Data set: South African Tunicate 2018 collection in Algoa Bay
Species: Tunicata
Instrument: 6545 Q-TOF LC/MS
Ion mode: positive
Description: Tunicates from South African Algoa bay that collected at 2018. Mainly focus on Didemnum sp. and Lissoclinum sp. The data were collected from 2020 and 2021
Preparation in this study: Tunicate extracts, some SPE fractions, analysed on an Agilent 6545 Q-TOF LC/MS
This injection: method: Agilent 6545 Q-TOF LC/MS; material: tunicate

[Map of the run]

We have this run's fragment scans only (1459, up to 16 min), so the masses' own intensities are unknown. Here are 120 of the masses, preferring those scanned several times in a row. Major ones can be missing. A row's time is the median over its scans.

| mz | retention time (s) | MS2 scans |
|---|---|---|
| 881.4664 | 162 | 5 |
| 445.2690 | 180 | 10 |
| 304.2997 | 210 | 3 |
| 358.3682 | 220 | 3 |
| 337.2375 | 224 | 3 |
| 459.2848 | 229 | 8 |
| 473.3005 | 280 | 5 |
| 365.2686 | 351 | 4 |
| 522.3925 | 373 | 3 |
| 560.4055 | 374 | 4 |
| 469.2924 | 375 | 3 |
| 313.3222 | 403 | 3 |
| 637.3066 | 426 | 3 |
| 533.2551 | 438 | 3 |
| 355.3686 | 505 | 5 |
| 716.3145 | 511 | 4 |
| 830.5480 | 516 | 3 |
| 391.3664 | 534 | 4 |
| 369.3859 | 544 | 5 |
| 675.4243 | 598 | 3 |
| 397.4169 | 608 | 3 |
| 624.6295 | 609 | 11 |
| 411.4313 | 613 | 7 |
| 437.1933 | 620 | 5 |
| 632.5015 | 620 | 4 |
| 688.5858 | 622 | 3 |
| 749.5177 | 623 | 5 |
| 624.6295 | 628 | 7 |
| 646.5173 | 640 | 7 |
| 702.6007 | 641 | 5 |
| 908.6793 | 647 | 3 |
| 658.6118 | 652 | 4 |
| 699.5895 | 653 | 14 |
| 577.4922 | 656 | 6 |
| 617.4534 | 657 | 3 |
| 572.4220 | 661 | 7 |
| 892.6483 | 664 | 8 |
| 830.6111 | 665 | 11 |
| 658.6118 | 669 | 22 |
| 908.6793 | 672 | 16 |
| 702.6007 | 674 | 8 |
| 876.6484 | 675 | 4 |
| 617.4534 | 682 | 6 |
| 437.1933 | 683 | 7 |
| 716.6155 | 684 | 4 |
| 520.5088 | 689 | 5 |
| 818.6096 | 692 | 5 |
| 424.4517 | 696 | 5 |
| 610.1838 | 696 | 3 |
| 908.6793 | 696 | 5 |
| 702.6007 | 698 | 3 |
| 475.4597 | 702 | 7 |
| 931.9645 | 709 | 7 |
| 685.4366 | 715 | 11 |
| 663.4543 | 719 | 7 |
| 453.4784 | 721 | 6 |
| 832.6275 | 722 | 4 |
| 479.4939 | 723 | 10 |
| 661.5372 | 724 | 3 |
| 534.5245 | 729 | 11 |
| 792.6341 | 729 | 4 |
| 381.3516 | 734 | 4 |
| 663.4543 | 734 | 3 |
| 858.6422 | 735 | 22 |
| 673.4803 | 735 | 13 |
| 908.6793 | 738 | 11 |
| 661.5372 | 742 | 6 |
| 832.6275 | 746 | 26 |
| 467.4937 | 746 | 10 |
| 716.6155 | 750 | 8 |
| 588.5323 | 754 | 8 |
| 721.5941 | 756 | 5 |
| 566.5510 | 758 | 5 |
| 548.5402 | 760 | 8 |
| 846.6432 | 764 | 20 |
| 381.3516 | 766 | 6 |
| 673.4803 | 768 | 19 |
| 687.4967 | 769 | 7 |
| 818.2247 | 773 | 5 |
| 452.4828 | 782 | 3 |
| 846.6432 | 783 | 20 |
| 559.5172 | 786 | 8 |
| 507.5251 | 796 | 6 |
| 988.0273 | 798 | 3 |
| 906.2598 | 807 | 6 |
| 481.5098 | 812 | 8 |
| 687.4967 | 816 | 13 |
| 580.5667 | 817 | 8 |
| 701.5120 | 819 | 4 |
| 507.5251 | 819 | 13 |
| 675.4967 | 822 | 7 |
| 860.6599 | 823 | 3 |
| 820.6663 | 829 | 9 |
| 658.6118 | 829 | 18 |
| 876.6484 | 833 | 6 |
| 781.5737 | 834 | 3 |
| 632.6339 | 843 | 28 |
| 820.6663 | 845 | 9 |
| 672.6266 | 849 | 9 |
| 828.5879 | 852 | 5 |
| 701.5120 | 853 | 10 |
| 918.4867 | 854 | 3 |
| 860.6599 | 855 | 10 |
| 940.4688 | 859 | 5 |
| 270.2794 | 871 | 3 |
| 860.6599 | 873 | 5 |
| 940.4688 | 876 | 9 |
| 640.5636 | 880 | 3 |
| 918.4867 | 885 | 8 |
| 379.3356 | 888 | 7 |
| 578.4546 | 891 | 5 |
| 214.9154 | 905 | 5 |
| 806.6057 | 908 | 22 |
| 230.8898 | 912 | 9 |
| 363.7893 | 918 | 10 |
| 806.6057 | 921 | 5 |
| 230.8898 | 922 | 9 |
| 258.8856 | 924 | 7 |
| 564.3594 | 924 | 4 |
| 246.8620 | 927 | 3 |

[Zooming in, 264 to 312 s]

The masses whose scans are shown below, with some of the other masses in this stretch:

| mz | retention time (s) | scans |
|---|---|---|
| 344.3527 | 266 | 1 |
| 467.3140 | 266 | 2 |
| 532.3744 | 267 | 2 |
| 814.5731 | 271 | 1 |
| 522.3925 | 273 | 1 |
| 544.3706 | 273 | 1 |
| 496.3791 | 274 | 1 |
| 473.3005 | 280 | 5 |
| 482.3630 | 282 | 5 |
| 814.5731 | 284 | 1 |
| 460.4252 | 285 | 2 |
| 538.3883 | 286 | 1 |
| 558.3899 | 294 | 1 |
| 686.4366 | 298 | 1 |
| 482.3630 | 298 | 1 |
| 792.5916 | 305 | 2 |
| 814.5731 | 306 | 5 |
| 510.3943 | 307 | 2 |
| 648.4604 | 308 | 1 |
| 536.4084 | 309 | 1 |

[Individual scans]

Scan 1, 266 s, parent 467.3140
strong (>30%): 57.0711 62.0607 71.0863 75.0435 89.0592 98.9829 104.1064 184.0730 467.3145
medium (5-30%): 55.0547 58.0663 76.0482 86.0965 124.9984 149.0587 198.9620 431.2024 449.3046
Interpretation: By mass alone: 104.1064 C5H14NO+, 89.0592 C4H9O2+, 86.0965 C5H12N+, 75.0435 C3H7O2+, 71.0863 C5H11+, 62.0607 C2H8NO+, 55.0547 C4H7+. Commonly read as 104.1064 (choline), 89.0592 (polyethylene glycol unit), though other structures fit. No confident formula. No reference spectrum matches.

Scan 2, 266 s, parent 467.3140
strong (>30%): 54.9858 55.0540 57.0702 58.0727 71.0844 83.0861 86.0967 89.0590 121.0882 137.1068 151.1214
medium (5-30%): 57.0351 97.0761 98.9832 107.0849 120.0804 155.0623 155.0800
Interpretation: By mass alone: 137.1068 C8H13N2+, 120.0804 C8H10N+, 107.0849 C8H11+, 97.0761 C5H9N2+, 89.0590 C4H9O2+, 86.0967 C5H12N+, 83.0861 C6H11+, 57.0702 C4H9+, 55.0540 C4H7+. Commonly read as 120.0804 (phenylalanine immonium), 89.0590 (polyethylene glycol unit), 86.0967 (leucine or isoleucine immonium), though other structures fit. No confident formula. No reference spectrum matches.

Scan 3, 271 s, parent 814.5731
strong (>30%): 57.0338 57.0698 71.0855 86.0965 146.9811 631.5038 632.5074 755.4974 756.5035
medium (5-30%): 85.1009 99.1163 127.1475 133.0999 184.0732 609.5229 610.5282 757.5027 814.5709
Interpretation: Ion C46H82NNaO7P+, likely [M+Na]+ of C46H82NO7P; structure open. Confidence 0.87. Likely class: Glycerophospholipids.
Assigned peaks: 57.0338 C3H5O+; 57.0698 C4H9+; 71.0855 C5H11+; 85.1009 C6H13+; 86.0965 C5H12N+; 99.1163 C7H15+; 127.1475 C9H19+; 146.9811 C2H5NaO4P+; 755.4974 C43H73NaO7P+ (C3H9N lost); 756.5035 C43H74NaO7P+•; 814.5709 C46H82NNaO7P+ precursor

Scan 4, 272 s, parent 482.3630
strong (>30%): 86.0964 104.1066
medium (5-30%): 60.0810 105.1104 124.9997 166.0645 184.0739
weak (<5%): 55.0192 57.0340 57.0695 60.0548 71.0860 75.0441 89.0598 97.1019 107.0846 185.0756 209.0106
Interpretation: Ion C24H53NO6P+, likely [M+H]+ of C24H52NO6P; structure open. Confidence 0.94. Likely class: Glycerophospholipids.
Assigned peaks: 57.0695 C4H9+; 60.0810 C3H10N+; 75.0441 C3H7O2+; 86.0964 C5H12N+; 104.1066 C5H14NO+; 124.9997 C2H6O4P+; 184.0739 C5H15NO4P+

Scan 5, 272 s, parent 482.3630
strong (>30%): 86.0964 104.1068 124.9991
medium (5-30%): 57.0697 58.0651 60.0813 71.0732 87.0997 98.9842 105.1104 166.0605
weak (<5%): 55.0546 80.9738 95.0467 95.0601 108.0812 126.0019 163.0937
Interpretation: Ion C24H53NO6P+, likely [M+H]+ of C24H52NO6P; structure open. Confidence 0.81. Likely class: Glycerophospholipids.
Assigned peaks: 57.0697 C4H9+; 58.0651 C3H8N+; 60.0813 C3H10N+; 86.0964 C5H12N+; 98.9842 H4O4P+; 104.1068 C5H14NO+; 124.9991 C2H6O4P+

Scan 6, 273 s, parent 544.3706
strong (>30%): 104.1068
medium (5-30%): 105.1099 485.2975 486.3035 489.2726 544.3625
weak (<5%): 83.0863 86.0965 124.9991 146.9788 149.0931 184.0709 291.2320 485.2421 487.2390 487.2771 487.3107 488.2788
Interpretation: Probably LPC O-19:1, C27H56NO6P, as [M+Na]+. This ion alone may not settle the call. Confidence 0.79.
Assigned peaks: 86.0965 C5H12N+; 104.1068 C5H14NO+; 485.2975 C24H47NaO6P+ (C3H9N lost)

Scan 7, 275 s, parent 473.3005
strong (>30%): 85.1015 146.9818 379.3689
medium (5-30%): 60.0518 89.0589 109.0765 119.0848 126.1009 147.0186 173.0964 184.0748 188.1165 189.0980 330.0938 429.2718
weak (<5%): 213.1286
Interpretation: By mass alone: 119.0848 C9H11+, 109.0765 C6H9N2+, 89.0589 C4H9O2+, 85.1015 C6H13+. Commonly read as 89.0589 (polyethylene glycol unit), though other structures fit. No confident formula. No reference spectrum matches.

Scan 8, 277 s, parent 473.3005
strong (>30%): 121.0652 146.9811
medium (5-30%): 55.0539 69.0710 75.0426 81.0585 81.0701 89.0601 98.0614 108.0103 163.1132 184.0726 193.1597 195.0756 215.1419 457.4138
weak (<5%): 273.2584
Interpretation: By mass alone: 121.0652 C8H9O+, 89.0601 C4H9O2+, 81.0701 C6H9+, 55.0539 C4H7+. No confident formula. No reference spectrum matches.

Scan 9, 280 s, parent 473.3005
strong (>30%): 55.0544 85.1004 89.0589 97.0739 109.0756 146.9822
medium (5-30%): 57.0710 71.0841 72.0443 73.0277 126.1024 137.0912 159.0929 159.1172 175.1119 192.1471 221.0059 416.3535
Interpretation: Ion formula probably C23H47NaO6P+. This ion alone may not settle the call. Confidence 0.83.
Assigned peaks: 55.0544 C4H7+; 73.0277 C3H5O2+; 85.1004 C6H13+; 146.9822 C2H5NaO4P+; 159.1172 C12H15+; 175.1119 C12H15O+

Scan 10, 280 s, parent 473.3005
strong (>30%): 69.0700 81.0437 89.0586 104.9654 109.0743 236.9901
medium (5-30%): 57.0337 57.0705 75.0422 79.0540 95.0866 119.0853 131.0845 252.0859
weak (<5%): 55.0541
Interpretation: Ion formula probably C23H47NaO6P+. This ion alone may not settle the call.

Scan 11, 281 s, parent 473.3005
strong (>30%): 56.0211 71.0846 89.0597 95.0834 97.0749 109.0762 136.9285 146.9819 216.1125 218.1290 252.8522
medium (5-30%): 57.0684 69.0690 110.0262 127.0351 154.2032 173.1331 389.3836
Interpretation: By mass alone: 173.1331 C13H17+, 109.0762 C6H9N2+, 89.0597 C4H9O2+, 71.0846 C5H11+, 69.0690 C5H9+. Commonly read as 89.0597 (polyethylene glycol unit), though other structures fit. No confident formula. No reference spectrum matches.

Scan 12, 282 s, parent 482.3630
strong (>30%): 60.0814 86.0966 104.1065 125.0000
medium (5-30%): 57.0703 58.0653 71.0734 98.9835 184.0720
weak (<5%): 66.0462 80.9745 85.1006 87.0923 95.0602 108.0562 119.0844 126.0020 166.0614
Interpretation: Ion C24H53NO6P+, likely [M+H]+ of C24H52NO6P; structure open. Confidence 0.81. Likely class: Glycerophospholipids.
Assigned peaks: 57.0703 C4H9+; 58.0653 C3H8N+; 60.0814 C3H10N+; 86.0966 C5H12N+; 98.9835 H4O4P+; 104.1065 C5H14NO+; 125.0000 C2H6O4P+; 184.0720 C5H15NO4P+

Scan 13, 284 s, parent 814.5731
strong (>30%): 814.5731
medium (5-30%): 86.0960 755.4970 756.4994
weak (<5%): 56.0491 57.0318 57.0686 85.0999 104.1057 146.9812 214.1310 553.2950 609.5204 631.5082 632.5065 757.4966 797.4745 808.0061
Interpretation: Probably PC O-38:6, C46H82NO7P, as [M+Na]+. Confidence 0.76.
Assigned peaks: 56.0491 C3H6N+; 86.0960 C5H12N+; 146.9812 C2H5NaO4P+; 755.4970 C43H73NaO7P+ (C3H9N lost); 814.5731 C46H82NNaO7P+ precursor

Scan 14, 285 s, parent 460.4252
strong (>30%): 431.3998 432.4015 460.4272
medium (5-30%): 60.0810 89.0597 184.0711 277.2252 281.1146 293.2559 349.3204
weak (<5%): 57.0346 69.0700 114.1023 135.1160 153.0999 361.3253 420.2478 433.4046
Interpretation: By mass alone: 89.0597 C4H9O2+, 60.0810 C3H10N+. No confident formula. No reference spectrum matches.

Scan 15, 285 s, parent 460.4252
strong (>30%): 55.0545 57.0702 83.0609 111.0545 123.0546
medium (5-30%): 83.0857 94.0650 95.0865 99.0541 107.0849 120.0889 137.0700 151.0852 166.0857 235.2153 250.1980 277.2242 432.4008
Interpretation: By mass alone: 111.0545 C5H7N2O+, 107.0849 C8H11+, 94.0650 C6H8N+, 83.0857 C6H11+, 83.0609 C4H7N2+, 57.0702 C4H9+, 55.0545 C4H7+. Ranked ion formulas (unconfirmed): C29H54N3O+, score 0.26. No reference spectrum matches.

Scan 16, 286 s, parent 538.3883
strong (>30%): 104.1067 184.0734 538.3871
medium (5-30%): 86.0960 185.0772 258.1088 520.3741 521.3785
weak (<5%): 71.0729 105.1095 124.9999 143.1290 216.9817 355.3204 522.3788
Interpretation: Lipid: LPC 19:0 (C27H56NO7P, [M+H]+).
Assigned peaks: 86.0960 C5H12N+; 104.1067 C5H14NO+; 184.0734 C5H15NO4P+; 258.1088 C8H21NO6P+; 520.3741 C27H55NO6P+ (H2O lost); 538.3871 C27H57NO7P+ precursor

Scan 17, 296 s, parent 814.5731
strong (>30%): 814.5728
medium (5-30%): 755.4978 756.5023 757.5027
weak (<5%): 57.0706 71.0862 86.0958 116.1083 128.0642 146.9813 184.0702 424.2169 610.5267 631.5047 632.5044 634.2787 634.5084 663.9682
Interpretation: Probably PC O-38:6, C46H82NO7P, as [M+Na]+. Confidence 0.77.
Assigned peaks: 57.0706 C4H9+; 71.0862 C5H11+; 86.0958 C5H12N+; 146.9813 C2H5NaO4P+; 755.4978 C43H73NaO7P+ (C3H9N lost); 756.5023 C43H74NaO7P+•; 814.5728 C46H82NNaO7P+ precursor

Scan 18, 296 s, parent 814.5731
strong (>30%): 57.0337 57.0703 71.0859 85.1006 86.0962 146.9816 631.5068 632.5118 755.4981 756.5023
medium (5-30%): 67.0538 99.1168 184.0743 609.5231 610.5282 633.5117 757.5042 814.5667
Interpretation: Ion C46H82NNaO7P+, likely [M+Na]+ of C46H82NO7P; structure open. Confidence 0.87.
Assigned peaks: 57.0337 C3H5O+; 57.0703 C4H9+; 67.0538 C5H7+; 71.0859 C5H11+; 85.1006 C6H13+; 86.0962 C5H12N+; 99.1168 C7H15+; 146.9816 C2H5NaO4P+; 755.4981 C43H73NaO7P+ (C3H9N lost); 756.5023 C43H74NaO7P+•; 814.5667 C46H82NNaO7P+ precursor

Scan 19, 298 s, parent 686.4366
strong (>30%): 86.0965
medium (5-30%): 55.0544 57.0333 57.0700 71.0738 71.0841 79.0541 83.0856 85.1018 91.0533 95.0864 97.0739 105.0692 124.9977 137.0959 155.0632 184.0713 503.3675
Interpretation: A weak lead: PC 26:1;O, C34H66NO9P, [M+Na]+. A better scan would help confirm this. Confidence 0.59.
Assigned peaks: 55.0544 C4H7+; 57.0333 C3H5O+; 57.0700 C4H9+; 79.0541 C6H7+; 83.0856 C6H11+; 85.1018 C6H13+; 86.0965 C5H12N+; 91.0533 C7H7+; 105.0692 C8H9+; 137.0959 C9H13O+; 503.3675 C29H52NaO5+

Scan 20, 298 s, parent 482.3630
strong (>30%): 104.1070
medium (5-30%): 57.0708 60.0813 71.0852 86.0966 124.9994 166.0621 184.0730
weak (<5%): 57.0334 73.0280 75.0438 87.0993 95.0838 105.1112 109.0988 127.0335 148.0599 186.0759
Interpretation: Ion C24H53NO6P+, likely [M+H]+ of C24H52NO6P; structure open. Confidence 0.94.
Assigned peaks: 60.0813 C3H10N+; 71.0852 C5H11+; 73.0280 C3H5O2+; 86.0966 C5H12N+; 104.1070 C5H14NO+; 124.9994 C2H6O4P+; 166.0621 C5H13NO3P+; 184.0730 C5H15NO4P+

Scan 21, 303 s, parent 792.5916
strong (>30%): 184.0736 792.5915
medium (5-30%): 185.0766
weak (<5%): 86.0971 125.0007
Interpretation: Probably PC O-38:6, C46H82NO7P, as [M+H]+. Confidence 0.87.
Assigned peaks: 184.0736 C5H15NO4P+; 792.5915 C46H83NO7P+ precursor

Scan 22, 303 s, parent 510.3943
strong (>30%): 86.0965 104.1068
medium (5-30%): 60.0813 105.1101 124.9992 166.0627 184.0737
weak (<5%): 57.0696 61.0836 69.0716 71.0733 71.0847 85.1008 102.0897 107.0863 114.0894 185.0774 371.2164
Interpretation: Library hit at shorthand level: LPC O-18:0 | C26H56NO6P | [M+H]+. (ether lysophosphatidylcholine).
Assigned peaks: 57.0696 C4H9+; 60.0813 C3H10N+; 71.0847 C5H11+; 85.1008 C6H13+; 86.0965 C5H12N+; 104.1068 C5H14NO+; 124.9992 C2H6O4P+; 184.0737 C5H15NO4P+

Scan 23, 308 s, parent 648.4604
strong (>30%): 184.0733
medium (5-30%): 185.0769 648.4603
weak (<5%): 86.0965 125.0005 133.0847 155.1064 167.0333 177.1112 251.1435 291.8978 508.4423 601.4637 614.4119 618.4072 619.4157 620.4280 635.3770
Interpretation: Lipid: PC 26:1 (C34H66NO8P, [M+H]+).
Assigned peaks: 184.0733 C5H15NO4P+; 648.4603 C34H67NO8P+ precursor

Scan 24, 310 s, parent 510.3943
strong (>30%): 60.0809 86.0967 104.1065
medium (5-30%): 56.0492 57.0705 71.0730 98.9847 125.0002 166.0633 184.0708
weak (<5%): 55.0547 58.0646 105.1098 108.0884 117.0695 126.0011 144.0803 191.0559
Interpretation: Ion C26H57NO6P+, likely [M+H]+ of C26H56NO6P; structure open. Confidence 0.87.
Assigned peaks: 56.0492 C3H6N+; 57.0705 C4H9+; 58.0646 C3H8N+; 60.0809 C3H10N+; 86.0967 C5H12N+; 98.9847 H4O4P+; 104.1065 C5H14NO+; 125.0002 C2H6O4P+; 166.0633 C5H13NO3P+

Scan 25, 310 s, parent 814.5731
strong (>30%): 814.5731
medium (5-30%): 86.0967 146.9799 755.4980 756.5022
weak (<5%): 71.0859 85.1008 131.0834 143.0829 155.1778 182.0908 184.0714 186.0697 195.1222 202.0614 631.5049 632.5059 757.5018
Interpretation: Probably PC O-38:6, C46H82NO7P, as [M+Na]+. Confidence 0.77.
Assigned peaks: 71.0859 C5H11+; 85.1008 C6H13+; 86.0967 C5H12N+; 755.4980 C43H73NaO7P+ (C3H9N lost); 814.5731 C46H82NNaO7P+ precursor

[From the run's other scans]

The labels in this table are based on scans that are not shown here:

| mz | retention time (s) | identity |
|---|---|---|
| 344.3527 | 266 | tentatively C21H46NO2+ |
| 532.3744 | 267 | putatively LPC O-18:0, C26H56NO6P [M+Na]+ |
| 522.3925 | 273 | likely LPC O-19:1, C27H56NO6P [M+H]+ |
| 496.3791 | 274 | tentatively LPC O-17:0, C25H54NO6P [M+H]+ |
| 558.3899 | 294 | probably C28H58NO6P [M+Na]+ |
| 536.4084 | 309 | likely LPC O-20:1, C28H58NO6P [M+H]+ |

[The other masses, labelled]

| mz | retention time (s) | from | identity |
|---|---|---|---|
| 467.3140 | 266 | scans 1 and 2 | no label |
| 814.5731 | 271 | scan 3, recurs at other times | probably C46H82NO7P [M+Na]+ (perhaps background, or a peak's tail) |
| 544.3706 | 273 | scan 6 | likely LPC O-19:1, C27H56NO6P [M+Na]+ |
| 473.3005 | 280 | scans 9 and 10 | tentatively C23H47NaO6P+ |
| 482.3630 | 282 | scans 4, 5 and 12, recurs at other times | probably C24H52NO6P [M+H]+ (perhaps background, or a peak's tail) |
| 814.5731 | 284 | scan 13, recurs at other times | likely PC O-38:6, C46H82NO7P [M+Na]+ (perhaps background, or a peak's tail) |
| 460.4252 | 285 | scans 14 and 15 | no label |
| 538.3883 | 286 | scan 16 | LPC 19:0, C27H56NO7P [M+H]+ |
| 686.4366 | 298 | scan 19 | tentatively PC 26:1;O, C34H66NO9P [M+Na]+ |
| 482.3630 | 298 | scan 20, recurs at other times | probably C24H52NO6P [M+H]+ (perhaps background, or a peak's tail) |
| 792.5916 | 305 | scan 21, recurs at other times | likely PC O-38:6, C46H82NO7P [M+H]+ (perhaps background, or a peak's tail) |
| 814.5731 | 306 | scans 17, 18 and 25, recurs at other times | likely PC O-38:6, C46H82NO7P [M+Na]+ (perhaps background, or a peak's tail) |
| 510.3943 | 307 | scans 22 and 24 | putatively LPC O-18:0, C26H56NO6P [M+H]+ |
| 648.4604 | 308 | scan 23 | PC 26:1, C34H66NO8P [M+H]+ |